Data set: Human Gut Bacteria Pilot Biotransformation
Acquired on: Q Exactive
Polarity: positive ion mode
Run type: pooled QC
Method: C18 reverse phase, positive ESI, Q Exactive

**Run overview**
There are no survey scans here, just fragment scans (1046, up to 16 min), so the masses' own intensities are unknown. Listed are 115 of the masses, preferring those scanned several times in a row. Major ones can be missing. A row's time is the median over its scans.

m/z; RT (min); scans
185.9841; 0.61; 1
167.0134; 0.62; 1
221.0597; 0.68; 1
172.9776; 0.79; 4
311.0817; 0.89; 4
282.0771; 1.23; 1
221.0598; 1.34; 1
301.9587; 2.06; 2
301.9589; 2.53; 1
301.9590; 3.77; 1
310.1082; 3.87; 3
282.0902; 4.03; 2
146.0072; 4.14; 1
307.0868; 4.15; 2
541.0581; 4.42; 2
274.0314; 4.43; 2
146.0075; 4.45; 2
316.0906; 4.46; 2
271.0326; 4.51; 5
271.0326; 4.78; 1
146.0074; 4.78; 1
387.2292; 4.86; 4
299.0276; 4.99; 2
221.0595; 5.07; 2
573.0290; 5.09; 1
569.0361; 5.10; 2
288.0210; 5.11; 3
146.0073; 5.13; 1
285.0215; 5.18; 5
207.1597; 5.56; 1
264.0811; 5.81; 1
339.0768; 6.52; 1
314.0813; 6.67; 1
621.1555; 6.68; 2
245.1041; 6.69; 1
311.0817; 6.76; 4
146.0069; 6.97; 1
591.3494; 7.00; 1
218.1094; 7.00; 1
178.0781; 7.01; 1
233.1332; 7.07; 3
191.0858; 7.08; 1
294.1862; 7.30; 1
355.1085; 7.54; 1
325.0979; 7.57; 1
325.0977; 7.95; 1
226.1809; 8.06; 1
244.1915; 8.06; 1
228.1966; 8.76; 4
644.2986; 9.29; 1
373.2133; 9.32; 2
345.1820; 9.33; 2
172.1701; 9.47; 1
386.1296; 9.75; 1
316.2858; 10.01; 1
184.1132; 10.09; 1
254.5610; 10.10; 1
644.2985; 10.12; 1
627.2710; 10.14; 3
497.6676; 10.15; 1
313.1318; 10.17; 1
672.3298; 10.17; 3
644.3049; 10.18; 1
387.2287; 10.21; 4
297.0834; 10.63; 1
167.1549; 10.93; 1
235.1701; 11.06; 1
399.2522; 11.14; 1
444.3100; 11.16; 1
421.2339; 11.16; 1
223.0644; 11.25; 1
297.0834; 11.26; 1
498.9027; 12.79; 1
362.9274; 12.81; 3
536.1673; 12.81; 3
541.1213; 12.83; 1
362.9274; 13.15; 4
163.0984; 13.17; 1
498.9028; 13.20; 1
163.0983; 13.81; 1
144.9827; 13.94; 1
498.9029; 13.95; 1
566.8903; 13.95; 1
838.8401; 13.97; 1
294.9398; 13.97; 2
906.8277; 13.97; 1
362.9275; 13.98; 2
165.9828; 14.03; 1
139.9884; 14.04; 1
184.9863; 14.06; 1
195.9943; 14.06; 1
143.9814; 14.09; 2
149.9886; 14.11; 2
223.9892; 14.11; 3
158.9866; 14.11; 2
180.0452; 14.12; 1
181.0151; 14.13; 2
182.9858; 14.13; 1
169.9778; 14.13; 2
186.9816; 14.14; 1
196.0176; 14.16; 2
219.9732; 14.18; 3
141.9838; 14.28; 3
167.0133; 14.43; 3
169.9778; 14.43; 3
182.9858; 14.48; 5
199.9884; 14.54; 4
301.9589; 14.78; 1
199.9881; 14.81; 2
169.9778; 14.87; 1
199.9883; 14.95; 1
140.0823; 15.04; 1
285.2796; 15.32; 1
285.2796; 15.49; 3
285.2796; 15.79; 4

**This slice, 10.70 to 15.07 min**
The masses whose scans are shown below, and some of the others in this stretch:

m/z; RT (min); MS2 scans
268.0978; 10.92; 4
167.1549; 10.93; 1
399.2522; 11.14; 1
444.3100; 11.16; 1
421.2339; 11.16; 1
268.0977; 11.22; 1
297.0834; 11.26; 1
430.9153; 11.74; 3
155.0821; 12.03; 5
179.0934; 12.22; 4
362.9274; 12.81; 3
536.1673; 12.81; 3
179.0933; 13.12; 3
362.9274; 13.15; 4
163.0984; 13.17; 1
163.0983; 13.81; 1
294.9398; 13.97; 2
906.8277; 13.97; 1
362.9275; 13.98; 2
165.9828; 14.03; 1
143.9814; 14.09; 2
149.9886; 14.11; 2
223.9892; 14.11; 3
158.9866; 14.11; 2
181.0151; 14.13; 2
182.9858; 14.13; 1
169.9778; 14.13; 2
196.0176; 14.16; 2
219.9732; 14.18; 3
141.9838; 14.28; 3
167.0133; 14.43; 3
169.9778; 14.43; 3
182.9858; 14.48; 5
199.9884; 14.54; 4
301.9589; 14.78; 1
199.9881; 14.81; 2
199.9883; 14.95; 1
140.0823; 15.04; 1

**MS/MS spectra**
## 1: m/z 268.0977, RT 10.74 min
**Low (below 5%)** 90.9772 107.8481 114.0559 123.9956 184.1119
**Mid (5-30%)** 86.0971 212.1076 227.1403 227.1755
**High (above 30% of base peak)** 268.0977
Ion formula probably C16H14NO3+.

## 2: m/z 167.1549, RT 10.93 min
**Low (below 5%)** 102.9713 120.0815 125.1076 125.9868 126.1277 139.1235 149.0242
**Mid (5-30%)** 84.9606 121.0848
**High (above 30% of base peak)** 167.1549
Ion formula probably C10H19N2+. This spectrum alone may not be enough to confirm it.

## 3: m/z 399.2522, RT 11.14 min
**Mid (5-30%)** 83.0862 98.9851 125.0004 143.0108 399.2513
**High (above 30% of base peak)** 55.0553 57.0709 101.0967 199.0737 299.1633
C18H39O7P, seen as [M+H]+; assigned to Tri(butoxyethyl)phosphate, CCCCOCCOP(=O)(OCCOCCCC)OCCOCCCC. Confidence 0.97. Likely class: Organic phosphoric acids and derivatives.
Peak formulas, by exact mass:
- 55.0553: C4H7+
- 57.0709: C4H9+
- 83.0862: C6H11+
- 98.9851: H4O4P+
- 101.0967: C6H13O+
- 125.0004: C2H6O4P+
- 143.0108: C2H8O5P+
- 199.0737: C6H16O5P+
- 299.1633: C12H28O6P+
- 399.2513: C18H40O7P+ (precursor)
Chance of each structure for C18H39O7P [M+H]+:
- Tri(butoxyethyl)phosphate, CCCCOCCOP(=O)(OCCOCCCC)OCCOCCCC, p=97%
- something else, p=3%

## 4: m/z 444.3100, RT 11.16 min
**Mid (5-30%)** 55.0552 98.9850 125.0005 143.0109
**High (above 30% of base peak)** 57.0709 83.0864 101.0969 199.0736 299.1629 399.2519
C20H47NO7P+; most likely C20H43O7P as [M+NH4]+. No structure assigned. Confidence 0.88. Likely class: Organic phosphoric acids and derivatives.
Peak formulas, by exact mass:
- 55.0552: C4H7+
- 57.0709: C4H9+
- 83.0864: C6H11+
- 98.9850: H4O4P+
- 101.0969: C6H13O+
- 125.0005: C2H6O4P+
- 143.0109: C2H8O5P+
- 199.0736: C6H16O5P+
- 299.1629: C12H28O6P+
- 399.2519: C18H40O7P+

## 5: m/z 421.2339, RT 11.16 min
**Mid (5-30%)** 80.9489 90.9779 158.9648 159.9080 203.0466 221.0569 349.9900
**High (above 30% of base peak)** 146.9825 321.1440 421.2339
Appears at about the same time as scan 3, and the two masses fit one molecule, C18H39O7P, as [M+H]+ there and [M+Na]+ here. [M+Na]+ of C18H39O7P; best candidate, uncertain: Tri(butoxyethyl)phosphate, CCCCOCCOP(=O)(OCCOCCCC)OCCOCCCC. Confidence 0.56. Likely class: Organic phosphoric acids and derivatives. This scan alone may not settle the call.
Peak formulas, by exact mass:
- 146.9825: C2H5NaO4P+
- 221.0569: C6H15NaO5P+
- 421.2339: C18H39NaO7P+ (precursor)
Chance of each structure for C18H39O7P [M+Na]+:
- Tri(butoxyethyl)phosphate, CCCCOCCOP(=O)(OCCOCCCC)OCCOCCCC, p=62%
- something else, p=38%

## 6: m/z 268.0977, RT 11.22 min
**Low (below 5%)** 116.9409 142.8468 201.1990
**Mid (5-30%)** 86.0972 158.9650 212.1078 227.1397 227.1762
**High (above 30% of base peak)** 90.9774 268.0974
Ion formula probably C16H14NO3+.

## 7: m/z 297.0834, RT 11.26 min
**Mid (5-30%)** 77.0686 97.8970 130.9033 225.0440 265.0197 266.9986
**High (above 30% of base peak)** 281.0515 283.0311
Reads as siloxane background ion. Confidence 0.95.

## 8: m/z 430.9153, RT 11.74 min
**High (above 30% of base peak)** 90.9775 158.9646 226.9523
Reads as salt cluster ion. Confidence 0.84.

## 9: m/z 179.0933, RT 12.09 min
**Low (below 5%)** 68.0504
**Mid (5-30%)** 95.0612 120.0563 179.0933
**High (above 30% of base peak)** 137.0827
The ion is C8H11N4O+. Confidence 1.00.
Peak formulas, by exact mass:
- 68.0504: C4H6N+
- 95.0612: C5H7N2+
- 120.0563: C6H6N3+
- 137.0827: C6H9N4+
- 179.0933: C8H11N4O+ (precursor)

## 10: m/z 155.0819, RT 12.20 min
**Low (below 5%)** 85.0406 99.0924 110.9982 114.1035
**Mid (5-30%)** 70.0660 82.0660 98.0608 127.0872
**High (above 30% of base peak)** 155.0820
Likely Cyclo-prolylglycine, O=C1NCC(=O)N2CCCC12 or a close isomer (C7H10N2O2, [M+H]+). Confidence 0.75. Likely class: Carboxylic acids and derivatives.
Peak formulas, by exact mass:
- 70.0660: C4H8N+
- 82.0660: C5H8N+
- 85.0406: C3H5N2O+
- 98.0608: C5H8NO+
- 99.0924: C5H11N2+
- 127.0872: C6H11N2O+
- 155.0820: C7H11N2O2+ (precursor)
Chance of each structure for C7H10N2O2 [M+H]+:
- Cyclo-prolylglycine, O=C1NCC(=O)N2CCCC12, p=46%
- something else, p=54%

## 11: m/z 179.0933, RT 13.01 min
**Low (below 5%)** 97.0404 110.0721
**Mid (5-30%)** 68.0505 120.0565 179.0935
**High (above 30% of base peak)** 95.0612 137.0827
The ion is C8H11N4O+. Confidence 1.00.
Peak formulas, by exact mass:
- 68.0505: C4H6N+
- 95.0612: C5H7N2+
- 97.0404: C4H5N2O+
- 110.0721: C5H8N3+
- 120.0565: C6H6N3+
- 137.0827: C6H9N4+
- 179.0935: C8H11N4O+ (precursor)

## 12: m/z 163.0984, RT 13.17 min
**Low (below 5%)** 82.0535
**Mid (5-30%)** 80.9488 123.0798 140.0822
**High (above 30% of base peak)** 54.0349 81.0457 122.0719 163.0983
The ion is C8H11N4+. Confidence 1.00.
Peak formulas, by exact mass:
- 54.0349: C3H4N+
- 81.0457: C4H5N2+
- 122.0719: C6H8N3+
- 163.0983: C8H11N4+ (precursor)

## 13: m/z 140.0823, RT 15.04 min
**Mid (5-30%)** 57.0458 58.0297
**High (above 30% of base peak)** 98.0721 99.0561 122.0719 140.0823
The ion is C6H10N3O+. Confidence 1.00. Likely class: Organonitrogen compounds.
Peak formulas, by exact mass:
- 57.0458: C2H5N2+
- 58.0297: C2H4NO+
- 98.0721: C4H8N3+
- 99.0561: C4H7N2O+
- 122.0719: C6H8N3+
- 140.0823: C6H10N3O+ (precursor)

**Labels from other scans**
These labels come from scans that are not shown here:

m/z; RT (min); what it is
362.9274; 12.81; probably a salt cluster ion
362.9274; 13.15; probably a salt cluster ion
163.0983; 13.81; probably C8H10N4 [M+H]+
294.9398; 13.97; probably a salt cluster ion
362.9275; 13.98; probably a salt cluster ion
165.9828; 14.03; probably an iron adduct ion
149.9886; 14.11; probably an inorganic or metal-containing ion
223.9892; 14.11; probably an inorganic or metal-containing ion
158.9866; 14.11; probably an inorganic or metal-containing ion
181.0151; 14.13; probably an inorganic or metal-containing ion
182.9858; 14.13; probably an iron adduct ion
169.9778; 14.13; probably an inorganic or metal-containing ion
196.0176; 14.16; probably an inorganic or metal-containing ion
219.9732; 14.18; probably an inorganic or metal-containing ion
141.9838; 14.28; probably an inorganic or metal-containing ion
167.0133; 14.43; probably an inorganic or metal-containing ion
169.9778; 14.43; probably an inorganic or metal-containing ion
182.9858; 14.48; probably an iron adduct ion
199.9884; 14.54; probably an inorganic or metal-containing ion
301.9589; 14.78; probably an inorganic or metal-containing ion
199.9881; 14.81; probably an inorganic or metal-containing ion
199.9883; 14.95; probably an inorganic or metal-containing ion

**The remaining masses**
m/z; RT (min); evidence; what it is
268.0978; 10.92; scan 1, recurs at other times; tentatively C16H14NO3+ (perhaps background, or a peak's tail)
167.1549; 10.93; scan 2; tentatively C10H19N2+
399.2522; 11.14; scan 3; Tri(butoxyethyl)phosphate, C18H39O7P [M+H]+, usually a lab contaminant
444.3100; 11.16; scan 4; probably C20H43O7P [M+NH4]+
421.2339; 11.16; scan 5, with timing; probably [M+Na]+ of the molecule that gives 399.2522 (Tri(butoxyethyl)phosphate), usually a lab contaminant
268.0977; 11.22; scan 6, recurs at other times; tentatively C16H14NO3+ (perhaps background, or a peak's tail)
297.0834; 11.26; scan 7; probably a siloxane background ion
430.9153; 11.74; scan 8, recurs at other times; probably a salt cluster ion (perhaps background, or a peak's tail)
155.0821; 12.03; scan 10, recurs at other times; likely Cyclo-prolylglycine or an isomer, C7H10N2O2 [M+H]+ (perhaps background, or a peak's tail)
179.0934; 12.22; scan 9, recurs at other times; C8H11N4O+ (perhaps background, or a peak's tail)
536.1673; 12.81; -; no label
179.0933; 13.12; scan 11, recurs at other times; C8H11N4O+ (perhaps background, or a peak's tail)
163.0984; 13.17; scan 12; C8H11N4+
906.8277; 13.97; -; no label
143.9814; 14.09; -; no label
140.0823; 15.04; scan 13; C6H10N3O+

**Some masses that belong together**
- At 11.14 min, 2 masses probably come from one molecule, Tri(butoxyethyl)phosphate (C18H39O7P), usually a lab contaminant: 399.2522 [M+H]+ and 421.2339 [M+Na]+.